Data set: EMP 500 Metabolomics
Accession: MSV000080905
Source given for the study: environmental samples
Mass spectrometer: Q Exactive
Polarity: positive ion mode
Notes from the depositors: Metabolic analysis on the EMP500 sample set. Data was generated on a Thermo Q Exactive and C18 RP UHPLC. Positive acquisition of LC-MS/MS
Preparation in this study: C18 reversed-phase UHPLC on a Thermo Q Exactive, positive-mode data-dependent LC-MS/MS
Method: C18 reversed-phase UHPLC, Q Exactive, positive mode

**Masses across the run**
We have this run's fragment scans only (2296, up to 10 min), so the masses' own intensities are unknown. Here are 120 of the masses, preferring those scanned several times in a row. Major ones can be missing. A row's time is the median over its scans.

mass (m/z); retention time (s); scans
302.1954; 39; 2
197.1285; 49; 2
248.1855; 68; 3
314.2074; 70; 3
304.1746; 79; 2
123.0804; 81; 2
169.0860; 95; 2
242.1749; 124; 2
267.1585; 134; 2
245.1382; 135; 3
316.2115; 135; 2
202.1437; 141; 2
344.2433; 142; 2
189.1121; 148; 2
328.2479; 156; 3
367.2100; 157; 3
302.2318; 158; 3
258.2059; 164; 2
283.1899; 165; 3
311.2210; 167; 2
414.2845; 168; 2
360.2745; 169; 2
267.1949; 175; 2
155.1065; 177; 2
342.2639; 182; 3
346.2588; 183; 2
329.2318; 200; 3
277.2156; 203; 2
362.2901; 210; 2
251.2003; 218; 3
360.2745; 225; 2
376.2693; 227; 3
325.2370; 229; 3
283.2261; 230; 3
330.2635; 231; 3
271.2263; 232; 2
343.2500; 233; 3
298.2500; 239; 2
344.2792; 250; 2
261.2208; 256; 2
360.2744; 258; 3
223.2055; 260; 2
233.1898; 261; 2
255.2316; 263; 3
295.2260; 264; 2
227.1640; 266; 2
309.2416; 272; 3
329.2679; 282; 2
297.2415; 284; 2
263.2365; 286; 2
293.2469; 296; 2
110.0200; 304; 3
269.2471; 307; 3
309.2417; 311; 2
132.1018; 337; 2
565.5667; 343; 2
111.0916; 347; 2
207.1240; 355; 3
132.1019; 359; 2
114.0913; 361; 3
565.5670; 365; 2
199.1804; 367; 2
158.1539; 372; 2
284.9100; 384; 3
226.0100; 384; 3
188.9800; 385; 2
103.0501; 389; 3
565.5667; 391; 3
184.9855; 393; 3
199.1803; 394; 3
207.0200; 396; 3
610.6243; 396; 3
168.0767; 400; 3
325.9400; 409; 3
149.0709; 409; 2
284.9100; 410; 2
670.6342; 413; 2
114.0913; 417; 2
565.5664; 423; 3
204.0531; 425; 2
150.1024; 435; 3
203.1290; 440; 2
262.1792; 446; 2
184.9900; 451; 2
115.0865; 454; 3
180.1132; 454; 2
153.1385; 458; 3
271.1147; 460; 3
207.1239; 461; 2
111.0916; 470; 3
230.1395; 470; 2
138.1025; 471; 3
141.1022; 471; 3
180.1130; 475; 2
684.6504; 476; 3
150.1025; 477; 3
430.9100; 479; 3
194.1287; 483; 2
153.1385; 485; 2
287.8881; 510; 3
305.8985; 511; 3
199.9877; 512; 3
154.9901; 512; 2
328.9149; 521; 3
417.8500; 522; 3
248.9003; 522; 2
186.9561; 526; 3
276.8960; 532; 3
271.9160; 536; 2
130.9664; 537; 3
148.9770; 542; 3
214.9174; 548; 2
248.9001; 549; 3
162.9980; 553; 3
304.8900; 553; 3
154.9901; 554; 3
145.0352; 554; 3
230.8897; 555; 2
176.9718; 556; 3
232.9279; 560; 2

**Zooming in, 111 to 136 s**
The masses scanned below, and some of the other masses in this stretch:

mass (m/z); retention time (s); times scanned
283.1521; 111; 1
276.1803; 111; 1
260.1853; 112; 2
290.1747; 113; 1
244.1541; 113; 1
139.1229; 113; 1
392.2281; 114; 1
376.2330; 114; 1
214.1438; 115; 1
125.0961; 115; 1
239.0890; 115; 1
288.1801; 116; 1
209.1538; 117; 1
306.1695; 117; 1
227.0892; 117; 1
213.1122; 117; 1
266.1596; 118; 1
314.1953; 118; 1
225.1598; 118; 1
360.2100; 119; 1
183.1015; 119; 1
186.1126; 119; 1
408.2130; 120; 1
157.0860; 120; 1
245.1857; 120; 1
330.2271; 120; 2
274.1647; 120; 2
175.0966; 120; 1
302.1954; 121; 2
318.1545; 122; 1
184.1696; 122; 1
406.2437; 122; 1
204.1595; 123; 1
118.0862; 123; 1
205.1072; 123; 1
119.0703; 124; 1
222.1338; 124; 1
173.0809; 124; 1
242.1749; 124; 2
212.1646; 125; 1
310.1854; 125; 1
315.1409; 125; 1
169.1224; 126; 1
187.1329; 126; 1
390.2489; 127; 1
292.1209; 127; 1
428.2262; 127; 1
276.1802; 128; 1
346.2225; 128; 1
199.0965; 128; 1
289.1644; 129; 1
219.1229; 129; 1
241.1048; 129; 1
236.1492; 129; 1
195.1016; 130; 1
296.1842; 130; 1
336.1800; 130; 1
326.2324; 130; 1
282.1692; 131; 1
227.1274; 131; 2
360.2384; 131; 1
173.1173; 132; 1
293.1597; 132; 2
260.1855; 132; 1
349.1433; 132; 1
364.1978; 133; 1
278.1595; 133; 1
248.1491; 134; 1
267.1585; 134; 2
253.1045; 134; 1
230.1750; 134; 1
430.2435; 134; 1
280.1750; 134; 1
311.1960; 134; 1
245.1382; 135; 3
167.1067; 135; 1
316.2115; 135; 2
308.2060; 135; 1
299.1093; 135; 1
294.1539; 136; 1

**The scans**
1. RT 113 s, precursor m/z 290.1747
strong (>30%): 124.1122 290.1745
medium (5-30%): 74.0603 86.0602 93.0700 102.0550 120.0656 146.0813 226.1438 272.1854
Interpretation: Composition C17H24NO3+; not identified further.
Peaks:
- 74.0603: C3H8NO+
- 86.0602: C4H8NO+
- 93.0700: C7H9+
- 102.0550: C4H8NO2+
- 120.0656: C4H10NO3+
- 124.1122: C8H14N+
- 146.0813: C6H12NO3+
- 226.1438: C12H20NO3+ (C5H4 lost)
- 290.1745: C17H24NO3+ (precursor)

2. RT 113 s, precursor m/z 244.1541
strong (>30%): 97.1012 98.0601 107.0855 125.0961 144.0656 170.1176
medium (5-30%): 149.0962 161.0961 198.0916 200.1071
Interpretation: Tentative composition C12H22NO4+.
Peaks:
- 97.1012: C7H13+
- 98.0601: C5H8NO+
- 107.0855: C8H11+
- 125.0961: C8H13O+
- 144.0656: C6H10NO3+
- 149.0962: C10H13O+
- 161.0961: C11H13O+
- 170.1176: C9H16NO2+ (C3H6O2 lost)

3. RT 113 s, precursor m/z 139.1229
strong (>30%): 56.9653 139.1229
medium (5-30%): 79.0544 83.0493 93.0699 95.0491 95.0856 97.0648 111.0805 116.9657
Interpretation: Tentative composition C8H15N2+.

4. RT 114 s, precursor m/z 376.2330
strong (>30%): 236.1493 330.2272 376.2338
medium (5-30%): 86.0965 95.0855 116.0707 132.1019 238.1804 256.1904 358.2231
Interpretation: Tentative composition C18H34NO7+.
Peaks:
- 86.0965: C5H12N+
- 95.0855: C7H11+
- 116.0707: C5H10NO2+
- 132.1019: C6H14NO2+
- 236.1493: C10H22NO5+
- 238.1804: C14H24NO2+
- 256.1904: C14H26NO3+
- 330.2272: C17H32NO5+ (CH2O2 lost)
- 358.2231: C18H32NO6+ (H2O lost)
- 376.2338: C18H34NO7+ (precursor)

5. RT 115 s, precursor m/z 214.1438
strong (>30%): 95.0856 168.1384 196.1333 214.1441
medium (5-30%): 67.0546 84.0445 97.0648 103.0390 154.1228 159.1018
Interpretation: Composition C11H20NO3+; not identified further. May be an in-source fragment.
Peaks:
- 67.0546: C5H7+
- 84.0445: C4H6NO+
- 95.0856: C7H11+
- 97.0648: C6H9O+
- 103.0390: C4H7O3+
- 154.1228: C9H16NO+ (C2H4O2 lost)
- 159.1018: C8H15O3+ (C3H5N lost)
- 168.1384: C10H18NO+ (CH2O2 lost)
- 196.1333: C11H18NO2+ (H2O lost)
- 214.1441: C11H20NO3+ (precursor)

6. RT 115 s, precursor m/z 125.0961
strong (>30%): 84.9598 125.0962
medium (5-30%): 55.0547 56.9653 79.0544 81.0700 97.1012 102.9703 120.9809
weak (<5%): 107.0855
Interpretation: Tentative composition C8H13O+. May be an in-source fragment. Much of the strong signal is not assigned to this ion.

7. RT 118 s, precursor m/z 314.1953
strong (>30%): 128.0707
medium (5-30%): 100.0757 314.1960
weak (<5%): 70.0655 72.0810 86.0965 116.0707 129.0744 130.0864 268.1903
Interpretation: Composition C16H28NO5+; not identified further.
Peaks:
- 100.0757: C5H10NO+
- 128.0707: C6H10NO2+
- 314.1960: C16H28NO5+ (precursor)

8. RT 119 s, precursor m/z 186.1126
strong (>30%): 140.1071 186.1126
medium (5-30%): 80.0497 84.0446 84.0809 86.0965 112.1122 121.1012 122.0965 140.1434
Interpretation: Composition C9H16NO3+; not identified further.
Peaks:
- 80.0497: C5H6N+
- 84.0446: C4H6NO+
- 84.0809: C5H10N+
- 86.0965: C5H12N+
- 112.1122: C7H14N+ (C2H2O3 lost)
- 122.0965: C8H12N+ (CH2O2 + H2O lost)
- 140.1071: C8H14NO+ (CH2O2 lost)
- 186.1126: C9H16NO3+ (precursor)

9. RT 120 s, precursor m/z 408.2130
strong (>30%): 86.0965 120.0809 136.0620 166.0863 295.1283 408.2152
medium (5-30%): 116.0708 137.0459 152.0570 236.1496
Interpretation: Likely formula C20H29N3O6 ([M+H]+, ion C20H30N3O6+). Class: Carboxylic acids and derivatives.
Chance of each structure for C20H29N3O6 [M+H]+:
- 20% CCC(C)C(N)C(=O)NC(CCC(=O)NC(Cc1ccccc1)C(=O)O)C(=O)O (in silico)
- 80% something else
Peaks:
- 86.0965: C5H12N+
- 116.0708: C5H10NO2+
- 120.0809: C8H10N+
- 166.0863: C9H12NO2+
- 236.1496: C10H22NO5+
- 295.1283: C14H19N2O5+
- 408.2152: C20H30N3O6+ (precursor)

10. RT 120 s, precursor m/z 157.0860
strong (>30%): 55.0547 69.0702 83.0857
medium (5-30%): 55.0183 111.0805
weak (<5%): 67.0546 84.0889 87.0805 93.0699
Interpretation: Composition C8H13O3+; not identified further.
Peaks:
- 55.0183: C3H3O+
- 55.0547: C4H7+
- 69.0702: C5H9+ (C3H4O3 lost)
- 83.0857: C6H11+ (C2H2O3 lost)
- 87.0805: C5H11O+ (C3H2O2 lost)
- 93.0699: C7H9+ (CH2O2 + H2O lost)
- 111.0805: C7H11O+ (CH2O2 lost)

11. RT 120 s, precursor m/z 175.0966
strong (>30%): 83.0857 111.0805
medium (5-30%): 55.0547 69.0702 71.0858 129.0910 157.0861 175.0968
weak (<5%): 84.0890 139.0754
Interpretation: Composition C8H15O4+; not identified further. Class: Fatty Acyls.
Peaks:
- 55.0547: C4H7+
- 69.0702: C5H9+
- 71.0858: C5H11+
- 83.0857: C6H11+ (C2H4O4 lost)
- 111.0805: C7H11O+ (CH2O2 + H2O lost)
- 129.0910: C7H13O2+ (CH2O2 lost)
- 139.0754: C8H11O2+ (2 H2O lost)
- 157.0861: C8H13O3+ (H2O lost)
- 175.0968: C8H15O4+ (precursor)

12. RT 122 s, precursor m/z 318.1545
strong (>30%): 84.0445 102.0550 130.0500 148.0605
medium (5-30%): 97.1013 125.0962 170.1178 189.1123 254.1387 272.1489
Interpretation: Likely formula C14H23NO7 ([M+H]+, ion C14H24NO7+). Class: Carboxylic acids and derivatives.
Chance of each structure for C14H23NO7 [M+H]+:
- 22% O=C(O)CCCCCCCC(=O)NC(CCC(=O)O)C(=O)O (in silico)
- 78% something else
Peaks:
- 84.0445: C4H6NO+
- 97.1013: C7H13+
- 102.0550: C4H8NO2+
- 125.0962: C8H13O+
- 130.0500: C5H8NO3+
- 148.0605: C5H10NO4+
- 170.1178: C9H16NO2+
- 189.1123: C9H17O4+
- 254.1387: C13H20NO4+ (CH2O2 + H2O lost)
- 272.1489: C13H22NO5+ (CH2O2 lost)

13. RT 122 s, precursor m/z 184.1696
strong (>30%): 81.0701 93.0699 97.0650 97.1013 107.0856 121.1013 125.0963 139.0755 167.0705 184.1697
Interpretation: Tentative composition C11H22NO+.
Peaks:
- 81.0701: C6H9+
- 93.0699: C7H9+
- 97.0650: C6H9O+ (C5H13N lost)
- 97.1013: C7H13+ (C4H9NO lost)
- 107.0856: C8H11+
- 125.0963: C8H13O+ (C3H9N lost)
- 184.1697: C11H22NO+ (precursor)

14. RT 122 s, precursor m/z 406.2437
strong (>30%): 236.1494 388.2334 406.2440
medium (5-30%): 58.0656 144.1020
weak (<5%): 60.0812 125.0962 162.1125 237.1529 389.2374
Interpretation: Likely formula C19H35NO8 ([M+H]+, ion C19H36NO8+). Class: Fatty Acyls.
Peaks:
- 58.0656: C3H8N+
- 144.1020: C7H14NO2+
- 162.1125: C7H16NO3+
- 236.1494: C10H22NO5+
- 388.2334: C19H34NO7+ (H2O lost)
- 406.2440: C19H36NO8+ (precursor)

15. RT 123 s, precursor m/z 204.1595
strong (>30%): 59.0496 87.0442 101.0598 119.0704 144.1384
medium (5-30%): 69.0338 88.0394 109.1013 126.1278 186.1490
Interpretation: Tentative composition C10H22NO3+.
Peaks:
- 59.0496: C3H7O+
- 69.0338: C4H5O+
- 87.0442: C4H7O2+
- 88.0394: C3H6NO2+
- 101.0598: C5H9O2+
- 109.1013: C8H13+
- 119.0704: C5H11O3+ (C5H11N lost)
- 126.1278: C8H16N+ (C2H6O3 lost)
- 144.1384: C8H18NO+ (C2H4O2 lost)
- 186.1490: C10H20NO2+ (H2O lost)

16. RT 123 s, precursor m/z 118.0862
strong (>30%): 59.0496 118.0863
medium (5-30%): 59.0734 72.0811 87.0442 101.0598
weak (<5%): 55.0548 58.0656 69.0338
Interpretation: Composition C5H12NO2+; not identified further.
Peaks:
- 58.0656: C3H8N+ (C2H4O2 lost)
- 59.0496: C3H7O+ (C2H5NO lost)
- 69.0338: C4H5O+
- 72.0811: C4H10N+ (CH2O2 lost)
- 87.0442: C4H7O2+ (CH5N lost)
- 101.0598: C5H9O2+ (NH3 lost)
- 118.0863: C5H12NO2+ (precursor)

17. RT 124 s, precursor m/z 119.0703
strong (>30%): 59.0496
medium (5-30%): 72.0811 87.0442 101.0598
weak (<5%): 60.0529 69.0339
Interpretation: Composition C5H11O3+; not identified further.
Peaks:
- 59.0496: C3H7O+ (C2H4O2 lost)
- 69.0339: C4H5O+
- 87.0442: C4H7O2+ (CH4O lost)
- 101.0598: C5H9O2+ (H2O lost)

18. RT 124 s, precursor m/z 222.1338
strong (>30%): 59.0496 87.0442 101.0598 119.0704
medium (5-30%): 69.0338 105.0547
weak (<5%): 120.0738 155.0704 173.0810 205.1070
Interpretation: Likely formula C9H16O5 ([M+NH4]+, ion C9H20NO5+).
Chance of each structure for C9H16O5 [M+NH4]+:
- 15% [(2R)-4-methoxy-4-oxobutan-2-yl] (3R)-3-hydroxybutanoate, COC(=O)CC(C)OC(=O)CC(C)O (in silico)
- 85% something else
Peaks:
- 59.0496: C3H7O+
- 69.0338: C4H5O+
- 87.0442: C4H7O2+
- 101.0598: C5H9O2+
- 105.0547: C4H9O3+
- 119.0704: C5H11O3+

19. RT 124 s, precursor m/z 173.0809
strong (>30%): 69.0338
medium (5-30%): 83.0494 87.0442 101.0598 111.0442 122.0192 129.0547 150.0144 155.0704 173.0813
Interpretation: Composition C8H13O4+; not identified further.
Peaks:
- 69.0338: C4H5O+
- 83.0494: C5H7O+ (C3H6O3 lost)
- 87.0442: C4H7O2+ (C4H6O2 lost)
- 101.0598: C5H9O2+ (C3H4O2 lost)
- 111.0442: C6H7O2+ (C2H6O2 lost)
- 129.0547: C6H9O3+ (C2H4O lost)
- 155.0704: C8H11O3+ (H2O lost)
- 173.0813: C8H13O4+ (precursor)

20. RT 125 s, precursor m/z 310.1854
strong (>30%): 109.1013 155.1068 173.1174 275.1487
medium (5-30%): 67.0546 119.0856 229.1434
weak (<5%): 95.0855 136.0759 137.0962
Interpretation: Tentatively the lipid MG 10:1;O3 (C13H24O7, [M+NH4]+).
Peaks:
- 67.0546: C5H7+
- 95.0855: C7H11+
- 109.1013: C8H13+
- 119.0856: C9H11+
- 137.0962: C9H13O+
- 155.1068: C9H15O2+
- 173.1174: C9H17O3+
- 229.1434: C12H21O4+
- 275.1487: C13H23O6+ (H2O + NH3 lost)

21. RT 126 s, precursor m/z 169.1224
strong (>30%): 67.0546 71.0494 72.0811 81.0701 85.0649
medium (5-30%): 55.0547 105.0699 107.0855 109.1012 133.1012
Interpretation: Composition C10H17O2+; not identified further.
Peaks:
- 55.0547: C4H7+
- 67.0546: C5H7+
- 71.0494: C4H7O+ (C6H10O lost)
- 81.0701: C6H9+ (C4H8O2 lost)
- 85.0649: C5H9O+ (C5H8O lost)
- 105.0699: C8H9+
- 107.0855: C8H11+ (C2H6O2 lost)
- 109.1012: C8H13+ (C2H4O2 lost)
- 133.1012: C10H13+ (2 H2O lost)

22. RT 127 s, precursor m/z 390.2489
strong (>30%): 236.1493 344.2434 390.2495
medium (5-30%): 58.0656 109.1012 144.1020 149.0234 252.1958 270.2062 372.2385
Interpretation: Tentative composition C19H36NO7+.
Peaks:
- 58.0656: C3H8N+
- 109.1012: C8H13+
- 144.1020: C7H14NO2+
- 149.0234: C8H5O3+
- 236.1493: C10H22NO5+
- 252.1958: C15H26NO2+
- 270.2062: C15H28NO3+
- 344.2434: C18H34NO5+ (CH2O2 lost)
- 372.2385: C19H34NO6+ (H2O lost)
- 390.2495: C19H36NO7+ (precursor)

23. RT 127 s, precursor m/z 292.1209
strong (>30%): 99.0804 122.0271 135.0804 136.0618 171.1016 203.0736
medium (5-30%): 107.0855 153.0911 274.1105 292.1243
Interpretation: Likely formula C12H21NO5S ([M+H]+, ion C12H22NO5S+). Class: Carboxylic acids and derivatives.
Peaks:
- 99.0804: C6H11O+
- 107.0855: C8H11+
- 122.0271: C3H8NO2S+
- 135.0804: C9H11O+
- 153.0911: C9H13O2+
- 171.1016: C9H15O3+
- 203.0736: C9H15O3S+ (C3H7NO2 lost)
- 274.1105: C12H20NO4S+ (H2O lost)
- 292.1243: C12H22NO5S+ (precursor)

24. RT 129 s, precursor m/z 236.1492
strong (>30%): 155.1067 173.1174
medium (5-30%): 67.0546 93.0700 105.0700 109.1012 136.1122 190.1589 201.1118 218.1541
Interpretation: Likely formula C10H18O5 ([M+NH4]+, ion C10H22NO5+).
Chance of each structure for C10H18O5 [M+NH4]+:
- 32% 2-Hydroxydecanedioic acid, O=C(O)CCCCCCCC(O)C(=O)O
- 68% something else
Peaks:
- 67.0546: C5H7+
- 93.0700: C7H9+
- 105.0700: C8H9+
- 109.1012: C8H13+
- 155.1067: C9H15O2+
- 173.1174: C9H17O3+ (CH5NO2 lost)
- 201.1118: C10H17O4+ (H2O + NH3 lost)

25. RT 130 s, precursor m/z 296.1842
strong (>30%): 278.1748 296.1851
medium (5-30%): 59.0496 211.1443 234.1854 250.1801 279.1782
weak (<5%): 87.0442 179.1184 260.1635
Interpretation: Composition C16H26NO4+; not identified further.
Chance of each structure for C16H25NO4 [M+H]+:
- 8% CC(C)C1C(O)OC(=O)C1C1CCC2CN(C)C(=O)C21C
- 6% CCCCCCCC1C(C(=O)O)=C(C)NC(C)=C1C(=O)O
- 86% something else
Peaks:
- 59.0496: C3H7O+
- 87.0442: C4H7O2+
- 234.1854: C15H24NO+ (CH2O3 lost)
- 250.1801: C15H24NO2+ (CH2O2 lost)
- 260.1635: C16H22NO2+ (2 H2O lost)
- 278.1748: C16H24NO3+ (H2O lost)
- 296.1851: C16H26NO4+ (precursor)

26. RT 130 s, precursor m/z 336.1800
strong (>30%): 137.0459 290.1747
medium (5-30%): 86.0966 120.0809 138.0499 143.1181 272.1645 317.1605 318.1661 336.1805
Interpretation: Likely formula C18H25NO5 ([M+H]+, ion C18H26NO5+).

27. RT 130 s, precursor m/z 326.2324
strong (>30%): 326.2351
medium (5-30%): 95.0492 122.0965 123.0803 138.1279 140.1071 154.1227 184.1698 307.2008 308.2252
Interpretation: Low-mass fragments fit 154.1227 C9H16NO+, 140.1071 C8H14NO+, 138.1279 C9H16N+, 122.0965 C8H12N+, 95.0492 C6H7O+. Formula: undetermined. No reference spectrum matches.

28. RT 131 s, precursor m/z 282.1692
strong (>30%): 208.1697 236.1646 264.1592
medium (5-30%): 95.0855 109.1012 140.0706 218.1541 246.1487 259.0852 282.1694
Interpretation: Composition C15H24NO4+; not identified further.
Peaks:
- 95.0855: C7H11+
- 109.1012: C8H13+
- 140.0706: C7H10NO2+
- 208.1697: C13H22NO+ (C2H2O3 lost)
- 218.1541: C14H20NO+ (CH2O2 + H2O lost)
- 236.1646: C14H22NO2+ (CH2O2 lost)
- 246.1487: C15H20NO2+ (2 H2O lost)
- 264.1592: C15H22NO3+ (H2O lost)
- 282.1694: C15H24NO4+ (precursor)

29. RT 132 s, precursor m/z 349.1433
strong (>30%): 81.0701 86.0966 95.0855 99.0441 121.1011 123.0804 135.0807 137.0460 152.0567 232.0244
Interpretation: Low-mass fragments fit 135.0807 C9H11O+, 123.0804 C8H11O+, 99.0441 C5H7O2+, 95.0855 C7H11+, 86.0966 C5H12N+, 81.0701 C6H9+. Formula: undetermined. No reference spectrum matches.

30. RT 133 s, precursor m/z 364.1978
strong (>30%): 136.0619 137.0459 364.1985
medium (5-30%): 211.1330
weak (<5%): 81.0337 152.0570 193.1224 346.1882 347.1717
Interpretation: Tentative composition C17H26N5O4+.
Peaks:
- 136.0619: C5H6N5+
- 137.0459: C5H5N4O+
- 193.1224: C12H17O2+
- 211.1330: C12H19O3+
- 364.1985: C17H26N5O4+ (precursor)

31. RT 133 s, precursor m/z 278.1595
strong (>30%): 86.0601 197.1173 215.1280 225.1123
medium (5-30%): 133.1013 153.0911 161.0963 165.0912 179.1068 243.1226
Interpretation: Composition C12H24NO6+; not identified further.
Peaks:
- 133.1013: C10H13+
- 153.0911: C9H13O2+
- 161.0963: C11H13O+
- 165.0912: C10H13O2+
- 179.1068: C11H15O2+
- 197.1173: C11H17O3+
- 215.1280: C11H19O4+ (CH5NO2 lost)
- 225.1123: C12H17O4+ (2 H2O + NH3 lost)
- 243.1226: C12H19O5+ (H2O + NH3 lost)

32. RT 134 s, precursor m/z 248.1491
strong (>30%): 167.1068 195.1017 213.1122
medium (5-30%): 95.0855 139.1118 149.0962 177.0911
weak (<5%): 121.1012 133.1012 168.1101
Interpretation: Level 3: related to the [M+NH4]+ ion of 4-Oxododecanedioic acid, O=C(O)CCCCCCCC(=O)CCC(=O)O, with -CH2 (-14.0157 Da). 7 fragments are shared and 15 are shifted. Likely C11H18O5, observed as [M+NH4]+. Treat the relationship as a lead only.
Peaks:
- 95.0855: C7H11+
- 133.1012: C10H13+
- 139.1118: C9H15O+
- 149.0962: C10H13O+
- 167.1068: C10H15O2+
- 177.0911: C11H13O2+
- 195.1017: C11H15O3+ (2 H2O + NH3 lost)
- 213.1122: C11H17O4+ (H2O + NH3 lost)

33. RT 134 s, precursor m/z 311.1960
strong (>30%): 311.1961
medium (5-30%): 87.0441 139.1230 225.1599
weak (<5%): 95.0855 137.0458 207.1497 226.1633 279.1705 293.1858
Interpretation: Tentative composition C16H27N2O4+. A better scan would help confirm this.
Peaks:
- 87.0441: C4H7O2+
- 95.0855: C7H11+
- 139.1230: C8H15N2+
- 207.1497: C12H19N2O+
- 225.1599: C12H21N2O2+ (C4H6O2 lost)
- 279.1705: C15H23N2O3+ (CH4O lost)
- 293.1858: C16H25N2O3+ (H2O lost)
- 311.1961: C16H27N2O4+ (precursor)

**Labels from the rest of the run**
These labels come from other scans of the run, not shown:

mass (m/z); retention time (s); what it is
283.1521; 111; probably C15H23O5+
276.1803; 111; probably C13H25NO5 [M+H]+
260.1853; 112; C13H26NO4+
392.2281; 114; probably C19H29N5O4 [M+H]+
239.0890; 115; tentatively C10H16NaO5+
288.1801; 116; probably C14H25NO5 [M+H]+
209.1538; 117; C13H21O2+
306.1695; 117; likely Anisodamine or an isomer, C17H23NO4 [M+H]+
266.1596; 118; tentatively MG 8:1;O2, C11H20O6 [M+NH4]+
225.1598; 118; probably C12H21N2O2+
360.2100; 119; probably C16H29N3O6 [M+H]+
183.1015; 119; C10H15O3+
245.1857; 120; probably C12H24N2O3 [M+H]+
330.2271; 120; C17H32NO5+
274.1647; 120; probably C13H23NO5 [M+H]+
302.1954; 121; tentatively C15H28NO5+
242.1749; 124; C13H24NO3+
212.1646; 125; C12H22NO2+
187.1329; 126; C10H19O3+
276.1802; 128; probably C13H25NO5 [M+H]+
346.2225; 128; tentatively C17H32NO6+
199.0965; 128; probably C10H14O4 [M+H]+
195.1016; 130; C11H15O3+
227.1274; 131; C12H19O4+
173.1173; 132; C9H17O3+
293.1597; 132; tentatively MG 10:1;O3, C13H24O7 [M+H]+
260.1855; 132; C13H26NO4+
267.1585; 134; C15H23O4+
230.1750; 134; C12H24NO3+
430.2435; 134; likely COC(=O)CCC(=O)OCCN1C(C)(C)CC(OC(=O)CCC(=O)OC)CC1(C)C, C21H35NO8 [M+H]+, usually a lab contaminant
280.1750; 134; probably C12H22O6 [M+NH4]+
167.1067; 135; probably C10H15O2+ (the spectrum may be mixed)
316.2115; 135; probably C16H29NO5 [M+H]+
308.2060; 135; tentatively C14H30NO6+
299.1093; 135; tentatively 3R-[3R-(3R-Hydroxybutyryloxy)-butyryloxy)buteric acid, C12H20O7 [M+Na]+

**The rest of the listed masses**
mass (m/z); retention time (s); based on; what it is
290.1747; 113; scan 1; C17H24NO3+
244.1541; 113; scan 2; tentatively C12H22NO4+
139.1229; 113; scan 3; tentatively C8H15N2+
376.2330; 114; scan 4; tentatively C18H34NO7+
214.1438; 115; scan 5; C11H20NO3+
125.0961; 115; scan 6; tentatively C8H13O+ (the spectrum may be mixed)
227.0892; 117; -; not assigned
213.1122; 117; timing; probably [M+H-2H2O]+ of the molecule that gives 266.1596 (tentatively MG 8:1;O2)
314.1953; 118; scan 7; C16H28NO5+
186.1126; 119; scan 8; C9H16NO3+
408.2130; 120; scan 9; probably C20H29N3O6 [M+H]+
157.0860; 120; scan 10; C8H13O3+
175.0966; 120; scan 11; C8H15O4+
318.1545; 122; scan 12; probably C14H23NO7 [M+H]+
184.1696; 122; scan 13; tentatively C11H22NO+
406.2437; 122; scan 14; probably C19H35NO8 [M+H]+
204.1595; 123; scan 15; tentatively C10H22NO3+
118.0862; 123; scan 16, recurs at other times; C5H12NO2+ (perhaps background, or a peak's tail)
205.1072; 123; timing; probably [M+H]+ of the molecule that gives 222.1338 (C9H16O5)
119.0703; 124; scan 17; C5H11O3+
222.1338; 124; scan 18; probably C9H16O5 [M+NH4]+
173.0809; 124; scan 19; C8H13O4+
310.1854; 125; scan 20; tentatively MG 10:1;O3, C13H24O7 [M+NH4]+
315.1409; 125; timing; probably [M+Na]+ of the molecule that gives 310.1854 (tentatively MG 10:1;O3)
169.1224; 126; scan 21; C10H17O2+
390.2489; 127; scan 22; tentatively C19H36NO7+
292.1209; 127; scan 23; probably C12H21NO5S [M+H]+
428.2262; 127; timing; probably [M+Na]+ of the molecule that gives 406.2437 (C19H35NO8)
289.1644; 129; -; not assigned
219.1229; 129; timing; probably [M+H]+ of the molecule that gives 236.1492 (C10H18O5)
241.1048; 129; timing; probably [M+Na]+ of the molecule that gives 236.1492 (C10H18O5)
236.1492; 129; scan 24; probably C10H18O5 [M+NH4]+
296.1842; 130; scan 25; C16H26NO4+
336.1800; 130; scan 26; probably C18H25NO5 [M+H]+
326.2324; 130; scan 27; not assigned
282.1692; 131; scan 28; C15H24NO4+
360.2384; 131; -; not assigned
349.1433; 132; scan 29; not assigned
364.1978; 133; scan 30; tentatively C17H26N5O4+
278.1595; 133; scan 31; C12H24NO6+
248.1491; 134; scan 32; probably C11H18O5 [M+NH4]+
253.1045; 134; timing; probably [M+Na]+ of the molecule that gives 248.1491 (C11H18O5)
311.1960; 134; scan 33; tentatively C16H27N2O4+
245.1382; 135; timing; probably [M+H-H2O]+ of the molecule that gives 280.1750 (C12H22O6)
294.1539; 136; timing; probably [M+NH4]+ of the molecule that gives 299.1093 (C12H20O7)

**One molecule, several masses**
- At 118 s, 2 masses probably come from one molecule, tentatively MG 8:1;O2 (C11H20O6): 266.1596 [M+NH4]+ and 213.1122 [M+H-2H2O]+.
- At 122 s, 2 masses probably come from one molecule, C19H35NO8: 406.2437 [M+H]+ and 428.2262 [M+Na]+.
- At 124 s, 2 masses probably come from one molecule, C9H16O5: 222.1338 [M+NH4]+ and 205.1072 [M+H]+.
- At 125 s, 2 masses probably come from one molecule, tentatively MG 10:1;O3 (C13H24O7): 310.1854 [M+NH4]+ and 315.1409 [M+Na]+.
- At 129 s, 3 masses probably come from one molecule, C10H18O5: 236.1492 [M+NH4]+, 219.1229 [M+H]+ and 241.1048 [M+Na]+.
- At 134 s, 2 masses probably come from one molecule, C11H18O5: 248.1491 [M+NH4]+ and 253.1045 [M+Na]+.
- At 134 s, 2 masses probably come from one molecule, C12H22O6: 280.1750 [M+NH4]+ and 245.1382 [M+H-H2O]+.
- At 135 s, 2 masses probably come from one molecule, tentatively 3R-[3R-(3R-Hydroxybutyryloxy)-butyryloxy)buteric acid (C12H20O7): 299.1093 [M+Na]+ and 294.1539 [M+NH4]+.